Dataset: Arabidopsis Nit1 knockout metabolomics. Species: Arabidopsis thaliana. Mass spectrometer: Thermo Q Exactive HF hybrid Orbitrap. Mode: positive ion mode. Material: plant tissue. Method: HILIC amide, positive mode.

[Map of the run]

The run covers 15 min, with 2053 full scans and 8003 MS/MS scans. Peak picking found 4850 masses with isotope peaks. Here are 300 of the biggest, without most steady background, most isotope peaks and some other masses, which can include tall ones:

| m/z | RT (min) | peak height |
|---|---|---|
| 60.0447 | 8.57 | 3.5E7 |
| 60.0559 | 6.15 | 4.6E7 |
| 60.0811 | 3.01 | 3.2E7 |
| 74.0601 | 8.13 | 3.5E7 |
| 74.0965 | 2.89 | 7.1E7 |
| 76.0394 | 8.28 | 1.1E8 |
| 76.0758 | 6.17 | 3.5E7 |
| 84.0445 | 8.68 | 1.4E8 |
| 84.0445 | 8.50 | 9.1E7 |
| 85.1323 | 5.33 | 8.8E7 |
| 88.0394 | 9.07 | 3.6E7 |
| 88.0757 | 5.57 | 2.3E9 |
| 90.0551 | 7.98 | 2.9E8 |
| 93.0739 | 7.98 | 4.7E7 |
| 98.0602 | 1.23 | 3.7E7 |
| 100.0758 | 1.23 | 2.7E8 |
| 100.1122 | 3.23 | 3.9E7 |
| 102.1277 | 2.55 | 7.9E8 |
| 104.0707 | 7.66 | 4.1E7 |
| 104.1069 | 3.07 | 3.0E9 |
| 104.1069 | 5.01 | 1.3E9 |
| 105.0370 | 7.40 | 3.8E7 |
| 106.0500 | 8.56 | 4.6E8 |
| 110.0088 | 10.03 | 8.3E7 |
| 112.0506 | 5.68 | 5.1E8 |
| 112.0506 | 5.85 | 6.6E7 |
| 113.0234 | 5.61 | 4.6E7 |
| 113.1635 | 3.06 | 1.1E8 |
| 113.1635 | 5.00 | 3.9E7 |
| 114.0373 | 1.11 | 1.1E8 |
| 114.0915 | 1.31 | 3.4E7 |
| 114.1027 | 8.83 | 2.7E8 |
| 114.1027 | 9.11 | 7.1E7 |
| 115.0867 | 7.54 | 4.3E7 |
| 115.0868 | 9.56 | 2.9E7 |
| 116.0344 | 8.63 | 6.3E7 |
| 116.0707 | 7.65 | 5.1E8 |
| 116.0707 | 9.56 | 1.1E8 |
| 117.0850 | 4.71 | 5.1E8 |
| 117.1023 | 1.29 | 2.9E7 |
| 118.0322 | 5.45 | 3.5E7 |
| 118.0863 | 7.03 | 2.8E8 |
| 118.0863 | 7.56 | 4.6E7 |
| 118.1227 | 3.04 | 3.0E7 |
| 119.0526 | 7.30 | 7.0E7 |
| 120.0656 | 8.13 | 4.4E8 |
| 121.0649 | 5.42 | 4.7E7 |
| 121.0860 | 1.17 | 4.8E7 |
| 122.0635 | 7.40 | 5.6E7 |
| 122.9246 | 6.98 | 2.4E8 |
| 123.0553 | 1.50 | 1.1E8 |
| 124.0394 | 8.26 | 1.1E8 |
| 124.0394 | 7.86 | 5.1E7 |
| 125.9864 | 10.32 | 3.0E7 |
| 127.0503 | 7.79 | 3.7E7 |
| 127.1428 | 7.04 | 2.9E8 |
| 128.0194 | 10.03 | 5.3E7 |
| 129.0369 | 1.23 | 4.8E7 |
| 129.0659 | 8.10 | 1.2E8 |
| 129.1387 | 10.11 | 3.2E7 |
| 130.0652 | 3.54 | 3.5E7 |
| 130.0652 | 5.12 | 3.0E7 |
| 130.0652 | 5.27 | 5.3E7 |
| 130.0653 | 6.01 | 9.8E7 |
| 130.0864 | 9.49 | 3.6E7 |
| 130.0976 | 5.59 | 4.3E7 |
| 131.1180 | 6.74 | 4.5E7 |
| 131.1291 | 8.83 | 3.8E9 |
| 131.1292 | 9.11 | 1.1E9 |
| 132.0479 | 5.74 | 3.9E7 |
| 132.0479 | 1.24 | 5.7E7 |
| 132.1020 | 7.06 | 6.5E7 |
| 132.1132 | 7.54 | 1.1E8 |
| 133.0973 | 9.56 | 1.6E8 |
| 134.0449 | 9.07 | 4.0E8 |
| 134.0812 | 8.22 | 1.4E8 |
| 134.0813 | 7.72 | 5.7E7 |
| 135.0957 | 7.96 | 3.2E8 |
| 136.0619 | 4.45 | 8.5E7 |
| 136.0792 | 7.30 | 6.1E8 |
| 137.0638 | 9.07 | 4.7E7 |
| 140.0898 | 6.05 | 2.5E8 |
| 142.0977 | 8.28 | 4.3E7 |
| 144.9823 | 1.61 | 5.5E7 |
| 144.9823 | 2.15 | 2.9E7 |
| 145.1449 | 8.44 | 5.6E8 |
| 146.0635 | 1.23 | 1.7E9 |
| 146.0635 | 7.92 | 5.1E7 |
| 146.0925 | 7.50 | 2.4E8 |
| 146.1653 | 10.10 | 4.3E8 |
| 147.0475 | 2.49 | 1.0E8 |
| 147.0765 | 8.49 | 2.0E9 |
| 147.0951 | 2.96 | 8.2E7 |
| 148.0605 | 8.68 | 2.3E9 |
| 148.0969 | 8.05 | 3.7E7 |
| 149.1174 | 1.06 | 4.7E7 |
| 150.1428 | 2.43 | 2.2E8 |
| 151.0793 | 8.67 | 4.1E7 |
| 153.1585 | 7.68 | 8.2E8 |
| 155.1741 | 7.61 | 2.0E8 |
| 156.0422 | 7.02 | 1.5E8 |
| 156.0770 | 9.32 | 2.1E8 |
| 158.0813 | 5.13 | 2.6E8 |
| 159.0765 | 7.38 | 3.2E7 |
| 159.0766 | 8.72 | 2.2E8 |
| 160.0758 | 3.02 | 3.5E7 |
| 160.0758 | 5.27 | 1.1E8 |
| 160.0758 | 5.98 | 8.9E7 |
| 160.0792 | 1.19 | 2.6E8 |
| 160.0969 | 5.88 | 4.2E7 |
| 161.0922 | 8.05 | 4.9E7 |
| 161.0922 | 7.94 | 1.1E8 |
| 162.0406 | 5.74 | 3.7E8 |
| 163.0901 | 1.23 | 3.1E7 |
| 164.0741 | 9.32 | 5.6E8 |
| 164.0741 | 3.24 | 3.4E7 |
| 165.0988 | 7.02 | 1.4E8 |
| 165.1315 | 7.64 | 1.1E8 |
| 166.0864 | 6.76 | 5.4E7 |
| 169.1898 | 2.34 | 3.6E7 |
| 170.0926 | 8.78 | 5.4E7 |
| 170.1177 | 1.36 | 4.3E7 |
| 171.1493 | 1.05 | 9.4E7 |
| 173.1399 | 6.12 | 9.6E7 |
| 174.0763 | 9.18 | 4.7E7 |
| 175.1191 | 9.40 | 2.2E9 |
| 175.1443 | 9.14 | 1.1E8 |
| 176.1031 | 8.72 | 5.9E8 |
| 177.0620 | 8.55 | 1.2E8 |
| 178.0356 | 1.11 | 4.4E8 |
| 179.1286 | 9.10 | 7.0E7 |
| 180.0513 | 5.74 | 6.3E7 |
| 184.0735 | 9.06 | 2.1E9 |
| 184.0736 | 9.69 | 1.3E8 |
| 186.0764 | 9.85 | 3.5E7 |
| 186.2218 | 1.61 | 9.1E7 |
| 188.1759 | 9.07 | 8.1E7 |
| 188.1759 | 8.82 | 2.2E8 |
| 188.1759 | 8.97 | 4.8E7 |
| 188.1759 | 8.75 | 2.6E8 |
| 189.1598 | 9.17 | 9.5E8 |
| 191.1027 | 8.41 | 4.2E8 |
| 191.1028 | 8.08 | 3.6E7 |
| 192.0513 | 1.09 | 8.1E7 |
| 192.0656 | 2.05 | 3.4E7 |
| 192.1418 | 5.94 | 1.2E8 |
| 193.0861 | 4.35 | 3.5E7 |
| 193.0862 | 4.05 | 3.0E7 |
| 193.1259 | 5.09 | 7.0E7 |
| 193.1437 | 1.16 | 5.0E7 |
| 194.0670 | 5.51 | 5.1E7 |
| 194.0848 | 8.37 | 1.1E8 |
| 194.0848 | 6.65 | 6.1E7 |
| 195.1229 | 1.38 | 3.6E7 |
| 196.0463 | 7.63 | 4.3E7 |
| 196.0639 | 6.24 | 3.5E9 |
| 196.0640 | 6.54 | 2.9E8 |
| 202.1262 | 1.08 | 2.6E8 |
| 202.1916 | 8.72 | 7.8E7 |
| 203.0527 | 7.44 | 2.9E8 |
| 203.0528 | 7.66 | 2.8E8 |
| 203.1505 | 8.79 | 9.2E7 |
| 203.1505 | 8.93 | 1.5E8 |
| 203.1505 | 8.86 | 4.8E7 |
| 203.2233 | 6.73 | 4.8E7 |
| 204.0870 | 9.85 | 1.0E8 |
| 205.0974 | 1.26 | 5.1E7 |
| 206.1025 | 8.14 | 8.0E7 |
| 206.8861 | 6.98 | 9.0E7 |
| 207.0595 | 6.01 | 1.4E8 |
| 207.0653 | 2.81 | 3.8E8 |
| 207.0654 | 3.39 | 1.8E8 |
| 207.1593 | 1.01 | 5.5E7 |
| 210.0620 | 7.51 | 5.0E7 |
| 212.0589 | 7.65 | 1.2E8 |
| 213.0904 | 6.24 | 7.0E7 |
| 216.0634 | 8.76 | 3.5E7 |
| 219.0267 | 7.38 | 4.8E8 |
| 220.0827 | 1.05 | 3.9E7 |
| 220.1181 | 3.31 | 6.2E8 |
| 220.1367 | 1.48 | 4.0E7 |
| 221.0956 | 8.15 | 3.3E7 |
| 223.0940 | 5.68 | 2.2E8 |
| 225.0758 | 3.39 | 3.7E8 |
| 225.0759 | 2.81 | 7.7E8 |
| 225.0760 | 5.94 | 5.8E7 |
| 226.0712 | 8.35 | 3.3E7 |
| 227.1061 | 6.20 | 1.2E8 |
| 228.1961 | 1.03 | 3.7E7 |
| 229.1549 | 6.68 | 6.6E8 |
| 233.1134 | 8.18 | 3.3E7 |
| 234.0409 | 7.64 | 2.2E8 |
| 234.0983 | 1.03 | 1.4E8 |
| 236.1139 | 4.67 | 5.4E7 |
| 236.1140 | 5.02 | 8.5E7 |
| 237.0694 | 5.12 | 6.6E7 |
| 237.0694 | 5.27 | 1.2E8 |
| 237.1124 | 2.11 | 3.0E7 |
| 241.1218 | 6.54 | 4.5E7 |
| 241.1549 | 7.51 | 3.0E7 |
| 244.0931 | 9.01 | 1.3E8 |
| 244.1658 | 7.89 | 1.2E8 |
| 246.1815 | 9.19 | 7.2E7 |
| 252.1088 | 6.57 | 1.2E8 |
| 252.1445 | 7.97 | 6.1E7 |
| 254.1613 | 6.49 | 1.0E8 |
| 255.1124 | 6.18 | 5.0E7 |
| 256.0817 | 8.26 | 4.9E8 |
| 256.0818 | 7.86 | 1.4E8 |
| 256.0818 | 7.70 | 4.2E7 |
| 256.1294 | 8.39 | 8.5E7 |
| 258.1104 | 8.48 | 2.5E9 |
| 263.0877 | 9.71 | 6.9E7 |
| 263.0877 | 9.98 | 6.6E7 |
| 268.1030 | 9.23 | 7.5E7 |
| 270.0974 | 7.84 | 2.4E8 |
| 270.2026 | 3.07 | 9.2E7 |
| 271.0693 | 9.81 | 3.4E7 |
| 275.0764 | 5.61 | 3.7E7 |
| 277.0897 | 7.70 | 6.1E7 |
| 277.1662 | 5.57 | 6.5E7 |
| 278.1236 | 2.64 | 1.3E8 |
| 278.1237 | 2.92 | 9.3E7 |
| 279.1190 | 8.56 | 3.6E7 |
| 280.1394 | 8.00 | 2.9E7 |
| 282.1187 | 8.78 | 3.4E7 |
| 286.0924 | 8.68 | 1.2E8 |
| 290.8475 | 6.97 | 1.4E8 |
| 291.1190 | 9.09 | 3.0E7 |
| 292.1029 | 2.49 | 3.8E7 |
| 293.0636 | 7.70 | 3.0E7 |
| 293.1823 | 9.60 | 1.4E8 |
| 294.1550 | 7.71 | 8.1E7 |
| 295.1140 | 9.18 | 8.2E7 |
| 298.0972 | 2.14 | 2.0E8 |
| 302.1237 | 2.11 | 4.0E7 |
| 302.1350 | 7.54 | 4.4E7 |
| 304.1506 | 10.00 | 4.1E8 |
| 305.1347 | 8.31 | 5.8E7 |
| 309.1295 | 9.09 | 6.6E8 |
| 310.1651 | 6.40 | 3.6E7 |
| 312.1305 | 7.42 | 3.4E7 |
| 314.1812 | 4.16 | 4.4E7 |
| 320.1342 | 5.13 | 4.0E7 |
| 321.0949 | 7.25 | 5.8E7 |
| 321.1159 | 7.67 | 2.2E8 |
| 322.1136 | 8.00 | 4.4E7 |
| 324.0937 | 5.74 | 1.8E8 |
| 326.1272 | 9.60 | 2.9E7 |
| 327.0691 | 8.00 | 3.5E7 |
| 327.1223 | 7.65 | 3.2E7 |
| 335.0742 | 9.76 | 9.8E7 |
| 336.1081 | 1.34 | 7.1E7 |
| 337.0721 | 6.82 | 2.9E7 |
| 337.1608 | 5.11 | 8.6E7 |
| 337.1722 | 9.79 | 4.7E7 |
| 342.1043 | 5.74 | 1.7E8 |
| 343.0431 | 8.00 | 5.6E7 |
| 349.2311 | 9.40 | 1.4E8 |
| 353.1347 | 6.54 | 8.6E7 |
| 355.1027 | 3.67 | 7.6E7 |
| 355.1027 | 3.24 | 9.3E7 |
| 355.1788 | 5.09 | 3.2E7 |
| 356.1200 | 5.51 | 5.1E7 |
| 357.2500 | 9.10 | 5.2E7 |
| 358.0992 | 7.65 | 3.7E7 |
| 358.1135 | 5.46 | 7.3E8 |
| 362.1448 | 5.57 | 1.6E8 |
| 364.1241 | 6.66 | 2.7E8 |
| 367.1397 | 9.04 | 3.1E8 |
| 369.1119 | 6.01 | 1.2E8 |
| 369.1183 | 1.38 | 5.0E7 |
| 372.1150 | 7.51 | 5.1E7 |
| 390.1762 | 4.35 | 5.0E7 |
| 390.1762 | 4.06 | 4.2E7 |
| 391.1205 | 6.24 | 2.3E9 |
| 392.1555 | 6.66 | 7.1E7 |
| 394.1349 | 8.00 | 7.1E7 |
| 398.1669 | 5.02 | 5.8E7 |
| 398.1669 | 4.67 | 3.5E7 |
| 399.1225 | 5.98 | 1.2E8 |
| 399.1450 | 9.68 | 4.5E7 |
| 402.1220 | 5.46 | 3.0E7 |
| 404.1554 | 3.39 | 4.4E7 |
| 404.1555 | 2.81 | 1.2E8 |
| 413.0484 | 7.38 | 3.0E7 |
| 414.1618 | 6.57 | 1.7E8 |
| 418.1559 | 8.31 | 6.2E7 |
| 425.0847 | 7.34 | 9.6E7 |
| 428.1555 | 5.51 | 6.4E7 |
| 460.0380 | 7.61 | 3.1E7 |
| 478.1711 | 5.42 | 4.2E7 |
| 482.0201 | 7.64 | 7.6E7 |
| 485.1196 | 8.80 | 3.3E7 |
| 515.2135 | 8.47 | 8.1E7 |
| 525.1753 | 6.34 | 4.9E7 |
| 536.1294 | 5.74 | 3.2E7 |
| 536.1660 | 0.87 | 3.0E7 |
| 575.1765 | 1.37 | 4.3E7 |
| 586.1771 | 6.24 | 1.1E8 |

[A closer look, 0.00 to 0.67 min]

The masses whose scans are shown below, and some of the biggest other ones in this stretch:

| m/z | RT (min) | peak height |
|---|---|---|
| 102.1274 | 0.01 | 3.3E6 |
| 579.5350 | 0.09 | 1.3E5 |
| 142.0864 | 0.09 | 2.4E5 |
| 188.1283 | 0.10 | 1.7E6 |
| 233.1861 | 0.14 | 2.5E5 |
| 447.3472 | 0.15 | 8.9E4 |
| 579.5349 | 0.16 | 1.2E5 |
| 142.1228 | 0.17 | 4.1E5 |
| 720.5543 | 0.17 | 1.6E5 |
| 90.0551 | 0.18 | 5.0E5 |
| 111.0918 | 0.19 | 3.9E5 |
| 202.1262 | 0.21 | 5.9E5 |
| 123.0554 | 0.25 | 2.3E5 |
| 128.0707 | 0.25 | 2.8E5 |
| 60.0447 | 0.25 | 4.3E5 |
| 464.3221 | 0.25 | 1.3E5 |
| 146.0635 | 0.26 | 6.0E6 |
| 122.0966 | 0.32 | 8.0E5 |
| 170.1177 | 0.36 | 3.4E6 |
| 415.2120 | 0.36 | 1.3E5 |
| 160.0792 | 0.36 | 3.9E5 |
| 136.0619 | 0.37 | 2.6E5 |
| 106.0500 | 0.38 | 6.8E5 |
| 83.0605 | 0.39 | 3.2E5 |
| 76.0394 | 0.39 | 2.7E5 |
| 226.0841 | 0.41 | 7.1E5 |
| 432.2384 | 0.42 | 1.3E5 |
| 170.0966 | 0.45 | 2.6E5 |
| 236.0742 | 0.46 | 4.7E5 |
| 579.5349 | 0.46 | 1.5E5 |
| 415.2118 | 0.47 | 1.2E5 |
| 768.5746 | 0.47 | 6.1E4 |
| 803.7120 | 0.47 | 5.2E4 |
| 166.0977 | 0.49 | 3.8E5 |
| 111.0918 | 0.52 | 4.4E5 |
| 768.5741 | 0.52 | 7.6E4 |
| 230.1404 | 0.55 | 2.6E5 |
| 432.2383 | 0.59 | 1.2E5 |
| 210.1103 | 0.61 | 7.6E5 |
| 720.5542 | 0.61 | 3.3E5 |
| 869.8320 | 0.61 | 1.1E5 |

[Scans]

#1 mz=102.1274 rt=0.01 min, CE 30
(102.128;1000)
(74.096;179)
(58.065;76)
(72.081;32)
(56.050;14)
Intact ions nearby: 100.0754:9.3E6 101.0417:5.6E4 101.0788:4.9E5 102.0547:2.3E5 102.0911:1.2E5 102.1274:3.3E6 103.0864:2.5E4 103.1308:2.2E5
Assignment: Ion C6H16N+, likely [M+H]+ of C6H15N; structure open.
Possible structures for C6H15N [M+H]+ (probability): Triethylamine, CCN(CC)CC (45%); other (55%)
Peak assignments: 58.065 = C3H8N+ loss of C3H8; 72.081 = C4H10N+ loss of C2H6; 74.096 = C4H12N+ loss of C2H4; 102.128 = precursor

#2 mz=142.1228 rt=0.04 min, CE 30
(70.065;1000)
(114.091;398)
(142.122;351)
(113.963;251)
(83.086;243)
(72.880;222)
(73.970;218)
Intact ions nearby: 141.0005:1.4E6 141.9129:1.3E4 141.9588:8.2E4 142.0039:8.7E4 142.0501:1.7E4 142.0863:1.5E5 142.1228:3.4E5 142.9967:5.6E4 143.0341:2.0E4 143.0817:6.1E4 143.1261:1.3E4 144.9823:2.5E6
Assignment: Ion formula C8H16NO+; adduct and structure open.
Possible structures for C8H17NO2 [M+H-H2O]+ (probability): Pregabalin, CC(C)CC(CN)CC(=O)O (14%); other (86%)
Peak assignments: 70.065 = C4H8N+ loss of C4H8O; 83.086 = C6H11+ loss of C2H5NO; 114.091 = C6H12NO+ loss of C2H4; 142.122 = precursor

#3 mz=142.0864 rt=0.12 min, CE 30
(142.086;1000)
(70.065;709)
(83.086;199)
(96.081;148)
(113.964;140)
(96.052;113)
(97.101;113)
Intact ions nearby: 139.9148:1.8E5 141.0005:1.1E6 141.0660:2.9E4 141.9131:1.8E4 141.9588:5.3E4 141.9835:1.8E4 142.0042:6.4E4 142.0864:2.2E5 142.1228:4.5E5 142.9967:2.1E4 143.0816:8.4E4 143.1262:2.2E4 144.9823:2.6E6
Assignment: Ion formula C7H12NO2+; adduct and structure open.
Possible structures for C7H13NO3 [M+H-H2O]+ (probability): 1-(1-hydroxyethyl)pyrrolidine-2-carboxylic acid, CC(O)N1CCCC1C(=O)O (19%); other (81%)
Peak assignments: 70.065 = C4H8N+ loss of C3H4O2; 83.086 = C6H11+ loss of CHNO2; 96.081 = C6H10N+ loss of CH2O2; 142.086 = precursor

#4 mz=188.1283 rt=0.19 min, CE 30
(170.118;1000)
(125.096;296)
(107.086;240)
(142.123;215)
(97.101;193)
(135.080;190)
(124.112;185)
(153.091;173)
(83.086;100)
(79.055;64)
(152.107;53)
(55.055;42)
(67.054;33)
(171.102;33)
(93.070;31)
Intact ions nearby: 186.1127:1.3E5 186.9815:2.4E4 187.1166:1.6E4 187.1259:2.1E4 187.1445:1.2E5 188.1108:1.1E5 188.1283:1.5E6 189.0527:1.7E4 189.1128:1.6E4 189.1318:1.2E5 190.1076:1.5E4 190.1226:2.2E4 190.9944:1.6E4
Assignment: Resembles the [M+H]+ spectrum of Azelaic acid (O=C(O)CCCCCCCC(=O)O, m/z 189.1121); the precursor differs by +HN -O. 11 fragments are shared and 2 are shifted. Likely C9H17NO3, observed as [M+H]+. Treat the relationship as a lead only.
Peak assignments: 55.055 = C4H7+; 67.054 = C5H7+; 79.055 = C6H7+; 83.086 = C6H11+; 93.070 = C7H9+; 97.101 = C7H13+ loss of C2H5NO3; 107.086 = C8H11+; 124.112 = C8H14N+ loss of CH2O2 + H2O; 125.096 = C8H13O+ loss of CH5NO2; 135.080 = C9H11O+ loss of 2 H2O + NH3; 142.123 = C8H16NO+ loss of CH2O2; 152.107 = C9H14NO+ loss of 2 H2O; 153.091 = C9H13O2+ loss of H2O + NH3; 170.118 = C9H16NO2+ loss of H2O; 171.102 = C9H15O3+ loss of NH3

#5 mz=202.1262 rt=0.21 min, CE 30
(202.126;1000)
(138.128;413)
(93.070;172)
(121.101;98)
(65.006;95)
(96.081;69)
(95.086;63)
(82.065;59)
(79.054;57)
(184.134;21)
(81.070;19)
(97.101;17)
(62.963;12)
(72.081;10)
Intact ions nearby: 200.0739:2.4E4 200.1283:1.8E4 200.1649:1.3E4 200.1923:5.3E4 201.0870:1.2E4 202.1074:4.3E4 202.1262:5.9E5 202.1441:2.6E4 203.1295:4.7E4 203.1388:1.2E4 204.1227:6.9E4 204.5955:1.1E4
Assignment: 9-methanesulfinylnonanenitrile, C10H19NOS, [M+H]+, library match (level 2). SMILES CS(=O)CCCCCCCCC#N.
Peak assignments: 79.054 = C6H7+; 81.070 = C6H9+; 82.065 = C5H8N+ (*CCCCC#N); 93.070 = C7H9+; 95.086 = C7H11+; 96.081 = C6H10N+ (*CCCCCC#N); 121.101 = C9H13+; 138.128 = C9H16N+ (*CCCCCCCCC#N); 202.126 = precursor

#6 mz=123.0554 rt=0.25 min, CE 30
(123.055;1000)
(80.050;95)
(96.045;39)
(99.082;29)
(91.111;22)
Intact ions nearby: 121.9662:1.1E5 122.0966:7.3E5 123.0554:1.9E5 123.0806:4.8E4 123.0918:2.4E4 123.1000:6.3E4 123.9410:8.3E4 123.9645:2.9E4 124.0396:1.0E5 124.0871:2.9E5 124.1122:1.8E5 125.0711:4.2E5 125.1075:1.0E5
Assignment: Tentatively Isonicotinamide, NC(=O)c1ccncc1 or a related isomer (C6H6N2O, [M+H]+).
Peak assignments: 80.050 = C5H6N+ loss of HNCO; 96.045 = C5H6NO+ loss of HCN; 123.055 = precursor

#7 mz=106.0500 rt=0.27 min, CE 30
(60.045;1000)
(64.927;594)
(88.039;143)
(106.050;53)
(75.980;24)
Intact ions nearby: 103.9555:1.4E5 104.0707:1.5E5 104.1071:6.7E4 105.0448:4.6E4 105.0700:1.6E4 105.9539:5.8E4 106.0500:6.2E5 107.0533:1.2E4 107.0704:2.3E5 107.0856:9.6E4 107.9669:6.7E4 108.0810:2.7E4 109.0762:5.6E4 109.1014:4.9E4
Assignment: Ion C3H8NO3+, likely [M+H]+ of C3H7NO3; structure open.
Possible structures for C3H7NO3 [M+H]+ (probability): SERINE, NC(CO)C(=O)O (41%); other (59%)
Peak assignments: 60.045 = C2H6NO+ loss of CH2O2; 88.039 = C3H6NO2+ loss of H2O; 106.050 = precursor

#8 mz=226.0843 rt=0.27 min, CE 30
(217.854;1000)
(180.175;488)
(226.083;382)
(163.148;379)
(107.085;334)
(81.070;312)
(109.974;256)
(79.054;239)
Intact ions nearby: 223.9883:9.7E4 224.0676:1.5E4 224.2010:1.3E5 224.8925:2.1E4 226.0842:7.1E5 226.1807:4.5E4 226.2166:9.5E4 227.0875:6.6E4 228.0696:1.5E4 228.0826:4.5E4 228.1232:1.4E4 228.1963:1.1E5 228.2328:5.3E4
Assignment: Ion formula C9H17KNO3+; adduct and structure open. This ion alone may not settle the call.

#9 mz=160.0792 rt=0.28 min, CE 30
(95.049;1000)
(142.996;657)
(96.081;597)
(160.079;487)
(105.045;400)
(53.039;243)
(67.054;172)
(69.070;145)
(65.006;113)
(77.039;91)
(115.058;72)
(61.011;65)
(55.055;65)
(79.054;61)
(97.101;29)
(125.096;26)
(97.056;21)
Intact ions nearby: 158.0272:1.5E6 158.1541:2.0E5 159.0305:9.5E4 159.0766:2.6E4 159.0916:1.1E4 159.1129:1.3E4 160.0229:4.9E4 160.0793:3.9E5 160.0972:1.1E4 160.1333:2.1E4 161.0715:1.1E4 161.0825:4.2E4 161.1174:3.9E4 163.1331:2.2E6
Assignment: Tentatively 6-methylsulfinylhexanenitrile, C[S+]([O-])CCCCCC#N or a related isomer (C7H13NOS, [M+H]+).
Possible structures for C7H13NOS [M+H]+ (probability): 6-methylsulfinylhexanenitrile, C[S+]([O-])CCCCCC#N (37%); 6-(methylthio)hexanenitrile oxide, CSCCCCCC#[N+][O-] (7%); other (56%)
Peak assignments: 53.039 = C4H5+; 55.055 = C4H7+; 61.011 = C2H5S+ loss of C5H9NO; 65.006 = CH5OS+ loss of C6H9N; 67.054 = C5H7+ loss of C2H7NOS; 69.070 = C5H9+ loss of C2H5NOS; 77.039 = C6H5+; 79.054 = C6H7+; 95.049 = C6H7O+; 96.081 = C6H10N+ loss of CH4OS; 115.058 = C6H11S+ loss of CH3NO; 160.079 = precursor

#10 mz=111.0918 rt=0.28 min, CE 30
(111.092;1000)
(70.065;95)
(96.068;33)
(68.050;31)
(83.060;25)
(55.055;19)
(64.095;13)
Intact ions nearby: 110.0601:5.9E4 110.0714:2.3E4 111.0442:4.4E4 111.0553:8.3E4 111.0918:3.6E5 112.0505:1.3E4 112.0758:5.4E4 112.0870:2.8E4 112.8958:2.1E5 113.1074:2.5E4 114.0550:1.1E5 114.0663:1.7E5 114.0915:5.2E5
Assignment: Ion formula C6H11N2+; adduct and structure open.
Peak assignments: 55.055 = C4H7+ loss of C2H4N2; 68.050 = C4H6N+ loss of C2H5N; 70.065 = C4H8N+ loss of C2H3N; 83.060 = C4H7N2+ loss of C2H4; 111.092 = precursor

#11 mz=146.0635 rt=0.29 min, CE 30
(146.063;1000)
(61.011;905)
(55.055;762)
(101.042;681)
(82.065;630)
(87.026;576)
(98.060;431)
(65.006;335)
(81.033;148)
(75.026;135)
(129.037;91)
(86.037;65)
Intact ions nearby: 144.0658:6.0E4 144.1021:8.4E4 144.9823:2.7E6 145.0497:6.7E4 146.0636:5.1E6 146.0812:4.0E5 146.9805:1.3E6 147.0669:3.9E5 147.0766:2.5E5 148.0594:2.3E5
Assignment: Ion formula C6H12NOS+; adduct and structure open.
Peak assignments: 55.055 = C4H7+ loss of C2H5NOS; 61.011 = C2H5S+ loss of C4H7NO; 65.006 = CH5OS+ loss of C5H7N; 75.026 = C3H7S+ loss of C3H5NO; 81.033 = C5H5O+; 82.065 = C5H8N+ loss of CH4OS; 87.026 = C4H7S+ loss of C2H5NO; 98.060 = C5H8NO+ loss of CH4S; 101.042 = C5H9S+ loss of CH3NO; 129.037 = C6H9OS+ loss of NH3; 146.063 = precursor

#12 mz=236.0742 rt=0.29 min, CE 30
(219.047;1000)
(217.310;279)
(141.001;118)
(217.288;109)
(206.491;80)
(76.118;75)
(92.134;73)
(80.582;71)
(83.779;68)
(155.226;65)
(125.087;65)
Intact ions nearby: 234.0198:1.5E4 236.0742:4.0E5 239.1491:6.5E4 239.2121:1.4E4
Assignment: Ion formula C12H14NO2S+; adduct and structure open.
Peak assignments: 141.001 = C6H5O2S+ loss of C6H9N; 219.047 = C12H11O2S+ loss of NH3

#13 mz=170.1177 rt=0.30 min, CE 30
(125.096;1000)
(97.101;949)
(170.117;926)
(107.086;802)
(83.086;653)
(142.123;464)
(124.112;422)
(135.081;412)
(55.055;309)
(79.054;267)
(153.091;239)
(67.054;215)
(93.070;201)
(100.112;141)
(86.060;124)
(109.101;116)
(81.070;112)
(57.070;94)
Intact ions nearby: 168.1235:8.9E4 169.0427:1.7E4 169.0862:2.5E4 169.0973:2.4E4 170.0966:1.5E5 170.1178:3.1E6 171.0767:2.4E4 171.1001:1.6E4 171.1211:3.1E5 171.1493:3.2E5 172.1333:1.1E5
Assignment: Ion formula C9H16NO2+; adduct and structure open.
Peak assignments: 55.055 = C4H7+; 57.070 = C4H9+; 67.054 = C5H7+; 79.054 = C6H7+ loss of C3H9NO2; 81.070 = C6H9+ loss of C3H7NO2; 83.086 = C6H11+ loss of C3H5NO2; 86.060 = C4H8NO+ loss of C5H8O; 93.070 = C7H9+ loss of C2H7NO2; 97.101 = C7H13+ loss of C2H3NO2; 100.112 = C6H14N+ loss of C3H2O2; 107.086 = C8H11+ loss of CH5NO2; 109.101 = C8H13+ loss of CH3NO2; 124.112 = C8H14N+ loss of CH2O2; 125.096 = C8H13O+ loss of CH3NO; 135.081 = C9H11O+ loss of H2O + NH3; 142.123 = C8H16NO+ loss of CO; 153.091 = C9H13O2+ loss of NH3; 170.117 = precursor

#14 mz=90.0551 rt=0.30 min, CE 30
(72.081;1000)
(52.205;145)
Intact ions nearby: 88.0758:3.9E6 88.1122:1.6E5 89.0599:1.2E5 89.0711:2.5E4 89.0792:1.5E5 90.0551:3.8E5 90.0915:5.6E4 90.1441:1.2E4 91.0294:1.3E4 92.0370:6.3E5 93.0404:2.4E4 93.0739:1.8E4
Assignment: Ion formula C3H8NO2+; adduct and structure open. A better scan would help confirm this. Some main peaks are unassigned, so the spectrum may be mixed.

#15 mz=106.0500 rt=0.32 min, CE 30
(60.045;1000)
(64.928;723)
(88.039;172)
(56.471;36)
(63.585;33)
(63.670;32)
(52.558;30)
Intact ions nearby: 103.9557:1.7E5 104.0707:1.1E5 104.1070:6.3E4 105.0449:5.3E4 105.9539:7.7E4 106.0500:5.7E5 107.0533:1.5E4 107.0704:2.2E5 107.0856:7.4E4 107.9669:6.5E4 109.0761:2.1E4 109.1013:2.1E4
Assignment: Ion C3H8NO3+, likely [M+H]+ of C3H7NO3; structure open.
Possible structures for C3H7NO3 [M+H]+ (probability): SERINE, NC(CO)C(=O)O (41%); other (59%)
Peak assignments: 60.045 = C2H6NO+ loss of CH2O2; 88.039 = C3H6NO2+ loss of H2O

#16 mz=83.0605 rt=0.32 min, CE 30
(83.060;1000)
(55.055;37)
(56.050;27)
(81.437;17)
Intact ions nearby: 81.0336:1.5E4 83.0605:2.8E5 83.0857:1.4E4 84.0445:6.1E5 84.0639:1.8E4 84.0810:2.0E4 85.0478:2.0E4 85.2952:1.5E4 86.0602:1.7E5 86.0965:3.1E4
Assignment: Ion C4H7N2+, likely [M+H]+ of C4H6N2; structure open.

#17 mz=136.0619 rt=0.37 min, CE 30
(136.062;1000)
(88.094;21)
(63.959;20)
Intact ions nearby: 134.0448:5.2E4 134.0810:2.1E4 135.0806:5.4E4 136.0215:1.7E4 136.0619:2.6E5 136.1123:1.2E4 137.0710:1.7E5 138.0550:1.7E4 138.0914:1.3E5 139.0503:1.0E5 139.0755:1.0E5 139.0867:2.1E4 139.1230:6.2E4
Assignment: Ion formula C5H6N5+; adduct and structure open. A better scan would help confirm this.

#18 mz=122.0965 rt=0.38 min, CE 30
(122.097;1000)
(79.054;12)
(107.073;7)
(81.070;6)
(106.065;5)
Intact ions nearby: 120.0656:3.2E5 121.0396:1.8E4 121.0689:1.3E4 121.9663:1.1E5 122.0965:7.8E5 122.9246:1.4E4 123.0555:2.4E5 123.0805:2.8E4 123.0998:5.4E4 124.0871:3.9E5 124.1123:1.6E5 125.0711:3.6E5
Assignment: Ion formula C8H12N+; adduct and structure open.
Peak assignments: 79.054 = C6H7+ loss of C2H5N; 81.070 = C6H9+ loss of C2H3N; 106.065 = C7H8N+ loss of CH4; 107.073 = C7H9N+•; 122.097 = precursor

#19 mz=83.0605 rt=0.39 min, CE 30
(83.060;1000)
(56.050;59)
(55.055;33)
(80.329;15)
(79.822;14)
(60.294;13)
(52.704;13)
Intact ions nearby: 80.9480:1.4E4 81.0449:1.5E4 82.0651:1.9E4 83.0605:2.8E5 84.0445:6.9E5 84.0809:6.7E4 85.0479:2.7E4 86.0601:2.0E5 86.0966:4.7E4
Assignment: Ion C4H7N2+, likely [M+H]+ of C4H6N2; structure open.

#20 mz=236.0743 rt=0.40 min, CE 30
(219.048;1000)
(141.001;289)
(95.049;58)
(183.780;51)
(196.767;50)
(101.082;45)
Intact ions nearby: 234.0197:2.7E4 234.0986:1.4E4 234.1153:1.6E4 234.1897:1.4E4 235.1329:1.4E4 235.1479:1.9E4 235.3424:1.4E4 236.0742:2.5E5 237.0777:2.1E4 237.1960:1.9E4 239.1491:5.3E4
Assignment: Best structure, with high confidence: Diphenylsulfone, O=S(=O)(c1ccccc1)c1ccccc1 (C12H10O2S, [M+NH4]+).
Possible structures for C12H10O2S [M+NH4]+ (probability): Diphenylsulfone, O=S(=O)(c1ccccc1)c1ccccc1 (95%); other (5%)
Peak assignments: 95.049 = C6H7O+; 141.001 = C6H5O2S+ (*S(=O)(=O)c1ccccc1); 219.048 = C12H11O2S+ loss of NH3

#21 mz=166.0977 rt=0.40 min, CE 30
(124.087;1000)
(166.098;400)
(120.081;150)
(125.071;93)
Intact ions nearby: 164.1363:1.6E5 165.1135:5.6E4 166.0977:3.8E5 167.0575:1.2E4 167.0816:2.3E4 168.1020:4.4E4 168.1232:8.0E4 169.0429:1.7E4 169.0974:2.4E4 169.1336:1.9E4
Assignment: Ion C8H12N3O+, likely [M+H]+ of C8H11N3O; structure open.
Peak assignments: 124.087 = C6H10N3+ loss of C2H2O; 125.071 = C6H9N2O+ loss of C2H3N; 166.098 = precursor

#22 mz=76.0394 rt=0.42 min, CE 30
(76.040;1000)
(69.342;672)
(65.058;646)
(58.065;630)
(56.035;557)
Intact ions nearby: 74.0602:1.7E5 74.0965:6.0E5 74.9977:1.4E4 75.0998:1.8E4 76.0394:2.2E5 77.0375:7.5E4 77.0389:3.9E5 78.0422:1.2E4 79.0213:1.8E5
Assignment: Ion formula probably C2H6NO2+. Some main peaks are unassigned, so the spectrum may be mixed.

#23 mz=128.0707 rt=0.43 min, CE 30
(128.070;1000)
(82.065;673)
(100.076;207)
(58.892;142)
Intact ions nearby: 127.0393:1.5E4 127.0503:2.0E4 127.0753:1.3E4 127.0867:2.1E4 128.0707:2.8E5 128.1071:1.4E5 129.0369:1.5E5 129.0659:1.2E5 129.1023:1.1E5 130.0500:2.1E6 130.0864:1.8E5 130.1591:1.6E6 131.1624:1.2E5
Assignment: Ion formula C6H10NO2+; adduct and structure open.
Peak assignments: 82.065 = C5H8N+ loss of CH2O2; 100.076 = C5H10NO+ loss of CO; 128.070 = precursor

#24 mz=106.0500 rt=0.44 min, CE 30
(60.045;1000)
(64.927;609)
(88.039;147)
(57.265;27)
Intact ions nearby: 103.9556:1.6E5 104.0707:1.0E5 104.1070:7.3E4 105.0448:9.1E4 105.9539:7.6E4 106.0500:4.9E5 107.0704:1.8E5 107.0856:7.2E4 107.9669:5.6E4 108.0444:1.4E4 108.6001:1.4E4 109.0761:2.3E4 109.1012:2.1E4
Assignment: Ion C3H8NO3+, likely [M+H]+ of C3H7NO3; structure open.
Possible structures for C3H7NO3 [M+H]+ (probability): SERINE, NC(CO)C(=O)O (41%); other (59%)
Peak assignments: 60.045 = C2H6NO+ loss of CH2O2; 88.039 = C3H6NO2+ loss of H2O

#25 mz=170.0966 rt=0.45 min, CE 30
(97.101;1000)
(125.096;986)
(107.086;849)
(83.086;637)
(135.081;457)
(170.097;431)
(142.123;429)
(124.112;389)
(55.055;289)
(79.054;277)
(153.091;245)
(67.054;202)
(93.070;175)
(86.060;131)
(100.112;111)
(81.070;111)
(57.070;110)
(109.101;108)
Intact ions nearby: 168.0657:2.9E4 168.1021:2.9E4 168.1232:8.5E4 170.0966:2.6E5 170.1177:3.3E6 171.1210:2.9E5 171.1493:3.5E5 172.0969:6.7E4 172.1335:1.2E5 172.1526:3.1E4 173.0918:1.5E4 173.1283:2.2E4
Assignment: Ion formula probably C12H12N+. This spectrum alone may not be enough to confirm it. The spectrum may be mixed.

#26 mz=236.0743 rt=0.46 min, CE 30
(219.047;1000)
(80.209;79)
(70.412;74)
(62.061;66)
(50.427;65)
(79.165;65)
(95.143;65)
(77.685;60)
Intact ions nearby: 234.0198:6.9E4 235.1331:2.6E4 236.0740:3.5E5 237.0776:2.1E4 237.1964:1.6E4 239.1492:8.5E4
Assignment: Ion formula C12H14NO2S+; adduct and structure open. A better scan would help confirm this.
Peak assignments: 219.047 = C12H11O2S+ loss of NH3

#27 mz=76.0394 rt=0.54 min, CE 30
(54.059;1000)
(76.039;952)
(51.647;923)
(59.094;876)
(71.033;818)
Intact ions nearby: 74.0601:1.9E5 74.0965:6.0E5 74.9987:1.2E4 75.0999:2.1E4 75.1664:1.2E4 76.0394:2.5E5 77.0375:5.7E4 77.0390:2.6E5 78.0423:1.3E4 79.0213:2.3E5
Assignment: Ion formula probably C2H6NO2+. A better scan would help confirm this. Some main peaks are unassigned, so the spectrum may be mixed.

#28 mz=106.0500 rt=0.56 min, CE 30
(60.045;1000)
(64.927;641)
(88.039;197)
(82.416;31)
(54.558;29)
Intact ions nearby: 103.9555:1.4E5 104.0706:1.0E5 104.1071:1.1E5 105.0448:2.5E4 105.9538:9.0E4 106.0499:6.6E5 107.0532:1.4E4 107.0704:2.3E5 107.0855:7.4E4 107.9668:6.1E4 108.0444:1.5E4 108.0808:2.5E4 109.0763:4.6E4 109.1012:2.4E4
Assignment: Ion C3H8NO3+, likely [M+H]+ of C3H7NO3; structure open.
Possible structures for C3H7NO3 [M+H]+ (probability): SERINE, NC(CO)C(=O)O (41%); other (59%)
Peak assignments: 60.045 = C2H6NO+ loss of CH2O2; 88.039 = C3H6NO2+ loss of H2O

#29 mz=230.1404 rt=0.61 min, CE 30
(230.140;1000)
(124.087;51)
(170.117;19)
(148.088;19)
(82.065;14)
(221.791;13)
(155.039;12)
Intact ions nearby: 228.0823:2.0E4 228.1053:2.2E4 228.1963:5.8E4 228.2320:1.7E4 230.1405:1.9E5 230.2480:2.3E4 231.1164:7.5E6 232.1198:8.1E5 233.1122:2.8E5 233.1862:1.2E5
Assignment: Ion formula C12H16N5+; adduct and structure open. A better scan would help confirm this.
Peak assignments: 82.065 = C5H8N+; 124.087 = C6H10N3+; 148.088 = C8H10N3+ loss of C4H6N2; 230.140 = precursor

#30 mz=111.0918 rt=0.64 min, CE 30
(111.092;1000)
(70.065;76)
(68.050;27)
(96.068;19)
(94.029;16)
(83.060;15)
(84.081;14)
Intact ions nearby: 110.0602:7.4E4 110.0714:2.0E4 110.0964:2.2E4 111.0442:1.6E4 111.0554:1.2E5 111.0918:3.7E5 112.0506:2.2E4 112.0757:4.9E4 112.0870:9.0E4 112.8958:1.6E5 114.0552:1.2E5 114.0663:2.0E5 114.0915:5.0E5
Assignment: Ion formula C6H11N2+; adduct and structure open.
Peak assignments: 68.050 = C4H6N+ loss of C2H5N; 70.065 = C4H8N+ loss of C2H3N; 83.060 = C4H7N2+ loss of C2H4; 84.081 = C5H10N+ loss of HCN; 111.092 = precursor

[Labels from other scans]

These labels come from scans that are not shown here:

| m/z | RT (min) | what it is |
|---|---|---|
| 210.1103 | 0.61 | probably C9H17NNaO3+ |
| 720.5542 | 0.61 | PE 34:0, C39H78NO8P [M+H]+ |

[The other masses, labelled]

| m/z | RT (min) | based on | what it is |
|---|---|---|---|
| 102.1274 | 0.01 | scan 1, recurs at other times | probably C6H15N [M+H]+ (perhaps background, or a peak's tail) |
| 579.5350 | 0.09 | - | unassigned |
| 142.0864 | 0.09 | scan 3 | C7H12NO2+ |
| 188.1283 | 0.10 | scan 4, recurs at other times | probably C9H17NO3 [M+H]+ (perhaps background, or a peak's tail) |
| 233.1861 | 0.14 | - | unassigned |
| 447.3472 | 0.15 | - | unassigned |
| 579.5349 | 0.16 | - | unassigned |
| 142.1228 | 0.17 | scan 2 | C8H16NO+ |
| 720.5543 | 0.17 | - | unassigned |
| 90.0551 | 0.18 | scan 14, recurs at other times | probably C3H8NO2+ (the spectrum may be mixed) (perhaps background, or a peak's tail) |
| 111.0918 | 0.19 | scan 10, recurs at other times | C6H11N2+ (perhaps background, or a peak's tail) |
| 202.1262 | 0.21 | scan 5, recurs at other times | putatively 9-methanesulfinylnonanenitrile, C10H19NOS [M+H]+ (perhaps background, or a peak's tail) |
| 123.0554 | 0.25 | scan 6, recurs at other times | tentatively Isonicotinamide or an isomer, C6H6N2O [M+H]+ (perhaps background, or a peak's tail) |
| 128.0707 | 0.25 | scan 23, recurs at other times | C6H10NO2+ (perhaps background, or a peak's tail) |
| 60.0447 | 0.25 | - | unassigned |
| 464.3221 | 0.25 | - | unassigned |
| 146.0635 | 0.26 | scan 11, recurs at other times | C6H12NOS+ (perhaps background, or a peak's tail) |
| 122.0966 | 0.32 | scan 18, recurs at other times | C8H12N+ (perhaps background, or a peak's tail) |
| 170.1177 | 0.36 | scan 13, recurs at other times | C9H16NO2+ (perhaps background, or a peak's tail) |
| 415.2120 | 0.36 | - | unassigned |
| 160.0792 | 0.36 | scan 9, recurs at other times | tentatively 6-methylsulfinylhexanenitrile or an isomer, C7H13NOS [M+H]+ (perhaps background, or a peak's tail) |
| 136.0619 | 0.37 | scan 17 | probably C5H6N5+ |
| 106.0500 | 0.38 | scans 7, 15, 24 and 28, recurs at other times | probably C3H7NO3 [M+H]+ (perhaps background, or a peak's tail) |
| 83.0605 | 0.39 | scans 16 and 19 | probably C4H6N2 [M+H]+ |
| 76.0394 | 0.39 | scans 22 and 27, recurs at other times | tentatively C2H6NO2+ (the spectrum may be mixed) (perhaps background, or a peak's tail) |
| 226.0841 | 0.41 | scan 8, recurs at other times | probably C9H17KNO3+ (perhaps background, or a peak's tail) |
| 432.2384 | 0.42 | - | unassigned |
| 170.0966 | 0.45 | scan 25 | tentatively C12H12N+ (the spectrum may be mixed) |
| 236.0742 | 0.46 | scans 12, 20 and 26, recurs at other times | Diphenylsulfone, C12H10O2S [M+NH4]+, usually a lab contaminant (perhaps background, or a peak's tail) |
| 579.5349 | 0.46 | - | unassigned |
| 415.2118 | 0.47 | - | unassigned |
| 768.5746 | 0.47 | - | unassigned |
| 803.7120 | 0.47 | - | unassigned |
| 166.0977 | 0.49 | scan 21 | probably C8H11N3O [M+H]+ |
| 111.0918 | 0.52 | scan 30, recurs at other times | C6H11N2+ (perhaps background, or a peak's tail) |
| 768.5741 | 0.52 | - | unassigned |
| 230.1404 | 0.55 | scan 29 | probably C12H16N5+ |
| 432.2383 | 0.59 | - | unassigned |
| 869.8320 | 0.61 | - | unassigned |